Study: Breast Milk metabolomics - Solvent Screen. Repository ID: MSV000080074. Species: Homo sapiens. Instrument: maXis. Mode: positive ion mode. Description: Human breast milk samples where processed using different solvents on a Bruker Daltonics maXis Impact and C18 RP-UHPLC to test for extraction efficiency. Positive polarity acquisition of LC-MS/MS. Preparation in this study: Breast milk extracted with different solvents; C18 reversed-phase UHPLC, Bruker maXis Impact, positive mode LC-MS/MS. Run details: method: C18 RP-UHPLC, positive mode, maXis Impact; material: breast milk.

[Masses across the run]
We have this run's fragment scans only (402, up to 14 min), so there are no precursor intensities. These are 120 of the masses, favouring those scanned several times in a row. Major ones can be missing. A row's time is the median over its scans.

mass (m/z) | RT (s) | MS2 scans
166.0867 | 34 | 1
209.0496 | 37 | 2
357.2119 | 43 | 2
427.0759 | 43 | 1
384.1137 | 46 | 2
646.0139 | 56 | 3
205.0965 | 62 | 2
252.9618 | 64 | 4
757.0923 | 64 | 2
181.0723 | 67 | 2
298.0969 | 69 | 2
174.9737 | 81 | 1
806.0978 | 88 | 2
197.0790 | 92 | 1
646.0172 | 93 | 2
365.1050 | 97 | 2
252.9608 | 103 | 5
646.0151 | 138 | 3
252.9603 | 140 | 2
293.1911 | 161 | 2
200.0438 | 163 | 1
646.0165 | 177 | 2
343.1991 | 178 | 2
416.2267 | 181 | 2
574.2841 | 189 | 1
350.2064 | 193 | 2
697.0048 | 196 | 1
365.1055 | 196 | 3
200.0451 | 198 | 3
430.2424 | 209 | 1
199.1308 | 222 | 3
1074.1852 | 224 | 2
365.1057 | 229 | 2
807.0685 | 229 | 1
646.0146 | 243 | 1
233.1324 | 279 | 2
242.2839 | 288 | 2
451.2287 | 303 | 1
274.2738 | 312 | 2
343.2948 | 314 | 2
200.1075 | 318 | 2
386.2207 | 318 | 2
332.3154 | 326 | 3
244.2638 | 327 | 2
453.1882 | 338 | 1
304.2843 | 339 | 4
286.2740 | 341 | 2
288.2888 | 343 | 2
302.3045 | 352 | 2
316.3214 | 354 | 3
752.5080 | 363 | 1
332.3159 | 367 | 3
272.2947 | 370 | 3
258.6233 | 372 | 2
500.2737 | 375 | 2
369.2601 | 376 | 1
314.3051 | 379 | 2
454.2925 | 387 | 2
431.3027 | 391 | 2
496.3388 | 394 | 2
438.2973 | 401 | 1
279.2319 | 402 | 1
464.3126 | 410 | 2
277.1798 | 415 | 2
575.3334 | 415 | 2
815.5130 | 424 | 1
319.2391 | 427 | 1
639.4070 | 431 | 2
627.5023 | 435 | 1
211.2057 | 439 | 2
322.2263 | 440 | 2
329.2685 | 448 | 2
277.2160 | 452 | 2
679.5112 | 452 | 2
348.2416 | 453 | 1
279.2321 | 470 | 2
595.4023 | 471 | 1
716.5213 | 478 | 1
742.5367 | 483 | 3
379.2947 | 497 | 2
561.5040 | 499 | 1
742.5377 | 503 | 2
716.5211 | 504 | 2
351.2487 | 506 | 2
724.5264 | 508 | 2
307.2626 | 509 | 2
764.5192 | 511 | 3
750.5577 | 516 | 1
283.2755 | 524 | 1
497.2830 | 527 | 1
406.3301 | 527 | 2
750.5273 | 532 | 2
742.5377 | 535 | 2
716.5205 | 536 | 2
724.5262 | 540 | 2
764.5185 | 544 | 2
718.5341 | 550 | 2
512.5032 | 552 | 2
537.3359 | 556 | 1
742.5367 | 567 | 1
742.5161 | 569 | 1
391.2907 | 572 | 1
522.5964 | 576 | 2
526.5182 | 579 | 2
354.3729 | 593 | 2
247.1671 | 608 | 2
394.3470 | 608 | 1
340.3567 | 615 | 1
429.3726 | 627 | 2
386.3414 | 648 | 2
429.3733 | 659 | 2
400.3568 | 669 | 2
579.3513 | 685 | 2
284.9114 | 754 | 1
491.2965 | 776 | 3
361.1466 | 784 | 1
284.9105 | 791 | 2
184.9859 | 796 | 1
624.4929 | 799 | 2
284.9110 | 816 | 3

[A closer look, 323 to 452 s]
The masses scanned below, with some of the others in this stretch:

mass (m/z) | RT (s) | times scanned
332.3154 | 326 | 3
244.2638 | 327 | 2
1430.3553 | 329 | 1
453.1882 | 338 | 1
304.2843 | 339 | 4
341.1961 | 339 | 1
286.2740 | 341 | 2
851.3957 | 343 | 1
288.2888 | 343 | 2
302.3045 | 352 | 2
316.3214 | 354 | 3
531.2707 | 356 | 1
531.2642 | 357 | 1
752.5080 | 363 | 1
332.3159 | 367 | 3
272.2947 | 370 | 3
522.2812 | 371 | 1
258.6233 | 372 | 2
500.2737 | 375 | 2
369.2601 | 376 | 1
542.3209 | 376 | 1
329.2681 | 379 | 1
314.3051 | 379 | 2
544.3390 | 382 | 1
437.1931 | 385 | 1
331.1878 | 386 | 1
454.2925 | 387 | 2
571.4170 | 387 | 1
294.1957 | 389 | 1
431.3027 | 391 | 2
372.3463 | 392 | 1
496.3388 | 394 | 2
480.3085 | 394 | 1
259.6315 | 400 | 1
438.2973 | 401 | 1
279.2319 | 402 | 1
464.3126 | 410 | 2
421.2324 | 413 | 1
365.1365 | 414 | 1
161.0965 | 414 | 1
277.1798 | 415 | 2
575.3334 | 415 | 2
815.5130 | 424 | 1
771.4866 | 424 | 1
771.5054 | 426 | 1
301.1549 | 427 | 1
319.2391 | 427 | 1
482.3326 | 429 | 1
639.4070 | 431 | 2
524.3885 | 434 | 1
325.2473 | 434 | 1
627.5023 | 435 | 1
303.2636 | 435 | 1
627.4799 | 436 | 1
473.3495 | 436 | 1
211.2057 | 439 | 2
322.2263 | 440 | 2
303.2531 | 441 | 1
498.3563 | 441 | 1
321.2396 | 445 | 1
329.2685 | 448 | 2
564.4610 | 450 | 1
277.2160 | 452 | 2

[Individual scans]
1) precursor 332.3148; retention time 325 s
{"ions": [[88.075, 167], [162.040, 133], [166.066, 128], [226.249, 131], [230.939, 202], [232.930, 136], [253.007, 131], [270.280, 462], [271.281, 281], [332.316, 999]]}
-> By mass alone: 88.075 C4H10NO+.

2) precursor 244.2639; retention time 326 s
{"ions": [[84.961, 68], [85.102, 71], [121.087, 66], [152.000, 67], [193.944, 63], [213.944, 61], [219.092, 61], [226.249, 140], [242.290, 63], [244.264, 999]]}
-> Ion formula probably C15H34NO+. This scan alone may not settle the call.

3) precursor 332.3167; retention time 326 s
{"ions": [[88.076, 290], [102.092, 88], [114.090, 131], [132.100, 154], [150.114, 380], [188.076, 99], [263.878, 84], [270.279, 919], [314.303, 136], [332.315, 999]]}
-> Ion formula probably C19H42NO3+. Confidence 0.55.
Annotated peaks:
- 88.076 = C4H10NO+
- 102.092 = C5H12NO+
- 114.090 = C6H12NO+
- 150.114 = C6H16NO3+
- 270.279 = C17H36NO+
- 314.303 = C19H40NO2+
- 332.315 = precursor

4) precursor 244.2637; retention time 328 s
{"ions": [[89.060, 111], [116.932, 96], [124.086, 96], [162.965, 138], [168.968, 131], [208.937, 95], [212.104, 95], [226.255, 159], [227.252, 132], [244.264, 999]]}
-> Ion formula probably C15H34NO+.

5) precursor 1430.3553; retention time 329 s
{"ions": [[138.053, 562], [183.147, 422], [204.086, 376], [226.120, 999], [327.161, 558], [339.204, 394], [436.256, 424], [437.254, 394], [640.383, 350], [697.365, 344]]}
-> No annotation.

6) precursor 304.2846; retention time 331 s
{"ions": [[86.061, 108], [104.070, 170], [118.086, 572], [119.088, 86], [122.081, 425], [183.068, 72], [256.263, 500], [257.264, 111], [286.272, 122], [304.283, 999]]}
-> Ion formula probably C17H38NO3+. Confidence 0.80.
Annotated peaks:
- 86.061 = C4H8NO+
- 104.070 = C4H10NO2+
- 118.086 = C5H12NO2+
- 122.081 = C4H12NO3+
- 256.263 = C16H34NO+
- 286.272 = C17H36NO2+
- 304.283 = precursor

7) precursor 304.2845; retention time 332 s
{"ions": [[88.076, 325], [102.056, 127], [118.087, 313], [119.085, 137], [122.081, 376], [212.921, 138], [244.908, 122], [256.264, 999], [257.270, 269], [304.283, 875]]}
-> Ion formula probably C17H38NO3+. Confidence 0.78.
Annotated peaks:
- 88.076 = C4H10NO+
- 102.056 = C4H8NO2+
- 118.087 = C5H12NO2+
- 119.085 = C9H11+
- 122.081 = C4H12NO3+
- 256.264 = C16H34NO+
- 304.283 = precursor

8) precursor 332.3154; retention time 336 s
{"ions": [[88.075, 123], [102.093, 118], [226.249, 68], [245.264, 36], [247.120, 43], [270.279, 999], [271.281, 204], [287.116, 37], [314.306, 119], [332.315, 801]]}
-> Neutral losses: H2O to 314.306. Ranked ion formulas (unconfirmed): C19H42NO3+, score 0.64. Top candidate: [M+H]+ of C19H41NO3. If C19H42NO3+: assigned product ions: 314.306 C19H40NO2+, 270.279 C17H36NO+, 88.075 C4H10NO+.

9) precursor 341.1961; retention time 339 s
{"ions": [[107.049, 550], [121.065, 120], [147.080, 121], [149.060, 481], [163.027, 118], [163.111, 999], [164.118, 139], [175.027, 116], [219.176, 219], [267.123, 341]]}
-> Ranked ion formulas (unconfirmed): C19H25N4O2+, score 0.30.

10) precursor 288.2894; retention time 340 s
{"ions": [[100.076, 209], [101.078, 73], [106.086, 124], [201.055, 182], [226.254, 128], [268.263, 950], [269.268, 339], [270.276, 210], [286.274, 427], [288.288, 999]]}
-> Ion formula probably C17H38NO2+. This scan alone may not settle the call.

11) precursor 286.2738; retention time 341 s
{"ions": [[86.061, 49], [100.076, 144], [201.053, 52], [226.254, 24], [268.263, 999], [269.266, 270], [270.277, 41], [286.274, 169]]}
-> C17H36NO2+; most likely C17H35NO2 as [M+H]+. No structure assigned. Confidence 0.90.
Annotated peaks:
- 86.061 = C4H8NO+
- 100.076 = C5H10NO+
- 268.263 = C17H34NO+
- 286.274 = precursor

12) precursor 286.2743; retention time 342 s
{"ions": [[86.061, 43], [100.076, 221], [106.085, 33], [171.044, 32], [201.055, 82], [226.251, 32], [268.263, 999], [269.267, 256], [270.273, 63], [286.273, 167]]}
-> Composition C17H36NO2+; not identified further. Confidence 1.00.
Annotated peaks:
- 86.061 = C4H8NO+
- 100.076 = C5H10NO+
- 268.263 = C17H34NO+
- 286.273 = precursor

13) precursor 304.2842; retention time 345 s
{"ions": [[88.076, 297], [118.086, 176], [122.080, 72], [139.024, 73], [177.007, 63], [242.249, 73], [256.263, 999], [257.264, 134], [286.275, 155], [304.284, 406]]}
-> Ion formula probably C17H38NO3+. Confidence 0.80.
Annotated peaks:
- 88.076 = C4H10NO+
- 118.086 = C5H12NO2+
- 122.080 = C4H12NO3+
- 242.249 = C15H32NO+
- 256.263 = C16H34NO+
- 286.275 = C17H36NO2+
- 304.284 = precursor

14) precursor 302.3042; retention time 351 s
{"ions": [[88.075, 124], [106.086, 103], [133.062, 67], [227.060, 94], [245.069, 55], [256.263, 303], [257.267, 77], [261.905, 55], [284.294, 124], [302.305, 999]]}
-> Ion formula probably C18H40NO2+.

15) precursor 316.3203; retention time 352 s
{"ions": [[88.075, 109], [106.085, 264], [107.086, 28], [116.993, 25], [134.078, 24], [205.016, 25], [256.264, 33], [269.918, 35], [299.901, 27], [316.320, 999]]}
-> Composition C19H42NO2+; not identified further. This scan alone may not settle the call. Confidence 0.97.
Annotated peaks:
- 256.264 = C16H34NO+
- 316.320 = precursor

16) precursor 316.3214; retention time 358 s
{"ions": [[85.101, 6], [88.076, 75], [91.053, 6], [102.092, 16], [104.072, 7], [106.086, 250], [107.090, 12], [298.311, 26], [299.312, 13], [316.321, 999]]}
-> Composition C19H42NO2+; not identified further. Confidence 1.00.
Annotated peaks:
- 298.311 = C19H40NO+
- 316.321 = precursor

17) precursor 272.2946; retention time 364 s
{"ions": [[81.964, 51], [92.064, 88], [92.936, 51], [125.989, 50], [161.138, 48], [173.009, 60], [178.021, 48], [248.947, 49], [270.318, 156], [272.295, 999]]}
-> Ion formula probably C17H38NO+. This scan alone may not settle the call.

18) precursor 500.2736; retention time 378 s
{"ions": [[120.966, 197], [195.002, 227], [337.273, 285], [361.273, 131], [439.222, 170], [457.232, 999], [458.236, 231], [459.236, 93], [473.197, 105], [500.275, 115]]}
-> C23H44NNaO7P+; most likely C23H44NO7P as [M+Na]+. No structure assigned. Confidence 0.96. Likely class: Glycerophospholipids.
Annotated peaks:
- 195.002 = C3H9NaO6P+
- 361.273 = C21H38NaO3+
- 439.222 = C21H37NaO6P+
- 457.232 = C21H39NaO7P+
- 500.275 = precursor

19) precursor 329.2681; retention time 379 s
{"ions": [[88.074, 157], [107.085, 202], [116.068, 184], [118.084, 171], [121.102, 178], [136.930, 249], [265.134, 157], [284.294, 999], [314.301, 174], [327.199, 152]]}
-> By mass alone: 121.102 C9H13+, 88.074 C4H10NO+.

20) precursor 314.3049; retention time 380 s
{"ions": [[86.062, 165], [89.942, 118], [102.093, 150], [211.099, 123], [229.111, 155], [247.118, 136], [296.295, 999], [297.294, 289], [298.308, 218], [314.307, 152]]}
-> Ion formula probably C19H40NO2+.

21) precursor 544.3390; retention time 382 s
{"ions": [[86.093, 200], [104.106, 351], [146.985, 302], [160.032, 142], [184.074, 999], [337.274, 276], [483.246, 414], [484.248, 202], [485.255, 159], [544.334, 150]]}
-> A weak lead: LPC 20:4, C28H50NO7P, [M+H]+. Confidence 0.58.
Annotated peaks:
- 104.106 = C5H14NO+
- 146.985 = C4H4O4P+
- 337.274 = C21H37O3+
- 544.334 = precursor

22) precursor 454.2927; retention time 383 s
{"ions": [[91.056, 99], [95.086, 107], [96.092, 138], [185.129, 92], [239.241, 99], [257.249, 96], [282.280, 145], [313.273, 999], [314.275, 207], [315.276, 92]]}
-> Lipid: LPE 16:0 (C21H44NO7P, [M+H]+).
Annotated peaks:
- 91.056 = C7H7+
- 95.086 = C7H11+
- 257.249 = C16H33O2+
- 282.280 = C18H36NO+
- 313.273 = C19H37O3+

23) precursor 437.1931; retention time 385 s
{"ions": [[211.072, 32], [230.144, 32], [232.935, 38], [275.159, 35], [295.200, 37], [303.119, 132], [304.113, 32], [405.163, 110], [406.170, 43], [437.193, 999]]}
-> Ion formula probably C24H30NaO6+.

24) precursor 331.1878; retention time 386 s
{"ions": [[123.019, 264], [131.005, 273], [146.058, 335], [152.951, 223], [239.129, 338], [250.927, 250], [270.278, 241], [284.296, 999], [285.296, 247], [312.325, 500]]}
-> Unassigned.

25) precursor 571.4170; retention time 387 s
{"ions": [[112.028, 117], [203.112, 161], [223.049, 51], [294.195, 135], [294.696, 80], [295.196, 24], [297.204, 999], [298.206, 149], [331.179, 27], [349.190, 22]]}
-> Composition C30H60NaO8+; not identified further. Confidence 0.98. Likely class: Glycerolipids.

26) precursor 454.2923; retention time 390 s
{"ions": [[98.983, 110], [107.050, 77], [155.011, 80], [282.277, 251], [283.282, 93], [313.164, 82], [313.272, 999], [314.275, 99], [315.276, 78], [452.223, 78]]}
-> lysophosphatidylethanolamine; LPE 16:0; C21H44NO7P; [M+H]+.
Annotated peaks:
- 98.983 = H4O4P+
- 107.050 = C7H7O+
- 282.277 = C18H36NO+
- 313.272 = C19H37O3+

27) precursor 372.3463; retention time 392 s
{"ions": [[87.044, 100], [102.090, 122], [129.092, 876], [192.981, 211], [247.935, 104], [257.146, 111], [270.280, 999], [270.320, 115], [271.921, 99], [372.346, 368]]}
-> Ion formula probably C22H46NO3+. Confidence 0.57.
Annotated peaks:
- 87.044 = C4H7O2+
- 102.090 = C5H12NO+
- 129.092 = C7H13O2+
- 270.280 = C17H36NO+
- 372.346 = precursor

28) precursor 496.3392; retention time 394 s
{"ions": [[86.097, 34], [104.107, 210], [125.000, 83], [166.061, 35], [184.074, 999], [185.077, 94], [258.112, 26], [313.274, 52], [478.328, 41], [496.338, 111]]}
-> Level 3: LPC 16:0 | C24H50NO7P | [M+H]+. Branching and the place of the chain on the backbone are not determined.
Annotated peaks:
- 104.107 = C5H14NO+
- 125.000 = C2H6O4P+
- 313.274 = C19H37O3+
- 478.328 = C24H49NO6P+
- 496.338 = precursor

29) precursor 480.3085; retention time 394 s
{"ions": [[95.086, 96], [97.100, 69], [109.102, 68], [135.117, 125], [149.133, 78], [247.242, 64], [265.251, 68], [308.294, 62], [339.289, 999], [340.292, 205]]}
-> lysophosphatidylethanolamine; LPE 18:1; C23H46NO7P; [M+H]+. Double-bond position and branching are not determined.
Annotated peaks:
- 95.086 = C7H11+
- 97.100 = C7H13+
- 109.102 = C8H13+
- 135.117 = C10H15+
- 149.133 = C11H17+
- 247.242 = C18H31+
- 265.251 = C18H33O+
- 308.294 = C20H38NO+
- 339.289 = C21H39O3+

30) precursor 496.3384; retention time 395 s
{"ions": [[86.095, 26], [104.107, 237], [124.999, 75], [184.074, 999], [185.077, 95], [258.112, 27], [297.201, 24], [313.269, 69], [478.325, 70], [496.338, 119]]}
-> LPC 16:0, C24H50NO7P, [M+H]+; lysophosphatidylcholine by its class-specific fragments.
Annotated peaks:
- 104.107 = C5H14NO+
- 124.999 = C2H6O4P+
- 478.325 = C24H49NO6P+
- 496.338 = precursor

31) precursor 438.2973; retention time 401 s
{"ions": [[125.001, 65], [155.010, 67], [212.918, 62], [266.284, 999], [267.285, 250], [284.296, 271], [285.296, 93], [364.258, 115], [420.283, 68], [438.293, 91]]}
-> C21H45NO6P+; most likely C21H44NO6P as [M+H]+. No structure assigned. Confidence 0.91. Likely class: Glycerophospholipids.
Annotated peaks:
- 155.010 = C3H8O5P+
- 266.284 = C18H36N+
- 284.296 = C18H38NO+
- 364.258 = C18H39NO4P+
- 420.283 = C21H43NO5P+
- 438.293 = precursor

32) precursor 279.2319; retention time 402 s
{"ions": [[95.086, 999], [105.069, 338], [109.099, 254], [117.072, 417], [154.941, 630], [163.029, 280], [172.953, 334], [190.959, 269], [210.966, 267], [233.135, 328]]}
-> Ion formula probably C18H31O2+. Much of the strong signal is not assigned to this ion.

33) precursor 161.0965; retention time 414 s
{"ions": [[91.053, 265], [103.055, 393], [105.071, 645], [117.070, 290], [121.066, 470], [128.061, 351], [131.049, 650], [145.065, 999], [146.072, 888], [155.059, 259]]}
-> Composition C11H13O+; not identified further. Confidence 1.00.
Annotated peaks:
- 91.053 = C7H7+
- 103.055 = C8H7+
- 105.071 = C8H9+
- 117.070 = C9H9+
- 121.066 = C8H9O+
- 131.049 = C9H7O+
- 145.065 = C10H9O+

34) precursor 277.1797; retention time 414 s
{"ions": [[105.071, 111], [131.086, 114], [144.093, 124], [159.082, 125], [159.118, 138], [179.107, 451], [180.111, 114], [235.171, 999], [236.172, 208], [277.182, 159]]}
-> C17H25O3+; most likely C17H24O3 as [M+H]+. No structure assigned. Confidence 0.78.
Possible structures for C17H24O3 [M+H]+ (probability):
- C=C1C(C2C(CCC(C)=O)C2(C)C)=CCC1OC(C)=O, p=0.14
- something else, p=0.86
Annotated peaks:
- 105.071 = C8H9+
- 131.086 = C10H11+
- 159.118 = C12H15+
- 179.107 = C11H15O2+
- 235.171 = C15H23O2+
- 277.182 = precursor

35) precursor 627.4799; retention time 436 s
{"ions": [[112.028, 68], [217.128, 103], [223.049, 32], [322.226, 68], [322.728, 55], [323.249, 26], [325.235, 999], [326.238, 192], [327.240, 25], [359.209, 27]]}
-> Composition C34H68NaO8+; not identified further. Confidence 0.99.

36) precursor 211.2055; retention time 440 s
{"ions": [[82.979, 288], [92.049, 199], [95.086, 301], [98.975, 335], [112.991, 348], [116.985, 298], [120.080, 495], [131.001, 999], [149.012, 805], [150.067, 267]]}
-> By mass alone: 95.086 C7H11+.

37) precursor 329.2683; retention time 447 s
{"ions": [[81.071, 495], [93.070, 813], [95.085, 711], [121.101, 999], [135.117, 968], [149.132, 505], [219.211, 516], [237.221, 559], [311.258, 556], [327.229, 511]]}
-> C19H37O4+; most likely C19H36O4 as [M+H]+. No structure assigned. Confidence 0.95.
Annotated peaks:
- 81.071 = C6H9+
- 93.070 = C7H9+
- 95.085 = C7H11+
- 121.101 = C9H13+
- 135.117 = C10H15+
- 149.132 = C11H17+
- 219.211 = C16H27+
- 237.221 = C16H29O+
- 311.258 = C19H35O3+

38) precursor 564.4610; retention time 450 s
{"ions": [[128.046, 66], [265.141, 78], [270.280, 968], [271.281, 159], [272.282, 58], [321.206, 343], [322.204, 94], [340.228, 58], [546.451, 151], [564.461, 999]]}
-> Neutral losses: H2O to 546.451.

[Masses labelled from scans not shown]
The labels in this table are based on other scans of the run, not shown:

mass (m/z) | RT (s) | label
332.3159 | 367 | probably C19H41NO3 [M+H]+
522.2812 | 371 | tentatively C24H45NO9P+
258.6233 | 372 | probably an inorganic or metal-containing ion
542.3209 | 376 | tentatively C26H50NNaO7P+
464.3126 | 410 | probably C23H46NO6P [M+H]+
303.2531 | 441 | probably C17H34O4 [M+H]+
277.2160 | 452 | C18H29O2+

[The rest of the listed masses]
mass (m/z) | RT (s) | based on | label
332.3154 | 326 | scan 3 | tentatively C19H42NO3+
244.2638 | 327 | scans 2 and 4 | tentatively C15H34NO+
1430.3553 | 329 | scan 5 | unlabelled
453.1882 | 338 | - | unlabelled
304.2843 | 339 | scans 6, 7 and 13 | tentatively C17H38NO3+
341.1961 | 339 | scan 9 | unlabelled
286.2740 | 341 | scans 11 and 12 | probably C17H35NO2 [M+H]+
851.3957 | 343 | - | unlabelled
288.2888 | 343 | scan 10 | tentatively C17H38NO2+
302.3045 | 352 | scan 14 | tentatively C18H40NO2+
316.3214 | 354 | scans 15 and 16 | probably C19H42NO2+
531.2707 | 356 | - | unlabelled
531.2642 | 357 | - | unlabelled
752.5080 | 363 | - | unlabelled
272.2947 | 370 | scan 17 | tentatively C17H38NO+
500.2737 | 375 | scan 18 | probably C23H44NO7P [M+Na]+
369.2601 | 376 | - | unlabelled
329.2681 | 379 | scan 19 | unlabelled
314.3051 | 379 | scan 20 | tentatively C19H40NO2+
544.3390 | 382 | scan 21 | tentatively LPC 20:4, C28H50NO7P [M+H]+
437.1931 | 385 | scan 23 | tentatively C24H30NaO6+
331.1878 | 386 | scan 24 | unlabelled
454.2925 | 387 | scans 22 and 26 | LPE 16:0, C21H44NO7P [M+H]+
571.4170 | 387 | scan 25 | C30H60NaO8+
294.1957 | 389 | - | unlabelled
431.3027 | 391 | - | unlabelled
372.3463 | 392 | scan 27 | tentatively C22H46NO3+
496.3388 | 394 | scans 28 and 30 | LPC 16:0, C24H50NO7P [M+H]+
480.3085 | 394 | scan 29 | LPE 18:1, C23H46NO7P [M+H]+
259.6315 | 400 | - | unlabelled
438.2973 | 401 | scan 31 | probably C21H44NO6P [M+H]+
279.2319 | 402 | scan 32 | tentatively C18H31O2+ (the spectrum may be mixed)
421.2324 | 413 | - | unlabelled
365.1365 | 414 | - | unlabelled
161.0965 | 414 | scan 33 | C11H13O+
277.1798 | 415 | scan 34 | probably C17H24O3 [M+H]+
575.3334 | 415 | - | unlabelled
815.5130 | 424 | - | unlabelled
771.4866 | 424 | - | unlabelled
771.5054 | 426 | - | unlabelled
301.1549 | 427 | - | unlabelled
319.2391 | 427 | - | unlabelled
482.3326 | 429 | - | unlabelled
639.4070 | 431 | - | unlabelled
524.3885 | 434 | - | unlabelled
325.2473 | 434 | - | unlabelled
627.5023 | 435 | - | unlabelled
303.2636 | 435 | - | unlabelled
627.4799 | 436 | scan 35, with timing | probably [2M+Na]+ of the molecule that gives 303.2531 (C17H34O4)
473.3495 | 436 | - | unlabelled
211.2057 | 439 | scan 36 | unlabelled
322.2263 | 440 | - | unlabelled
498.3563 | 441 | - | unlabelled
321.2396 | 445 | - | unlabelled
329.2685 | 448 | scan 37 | probably C19H36O4 [M+H]+
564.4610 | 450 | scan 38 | unlabelled

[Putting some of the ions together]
- At 441 s, 2 masses probably come from one molecule, C17H34O4: 303.2531 [M+H]+ and 627.4799 [2M+Na]+.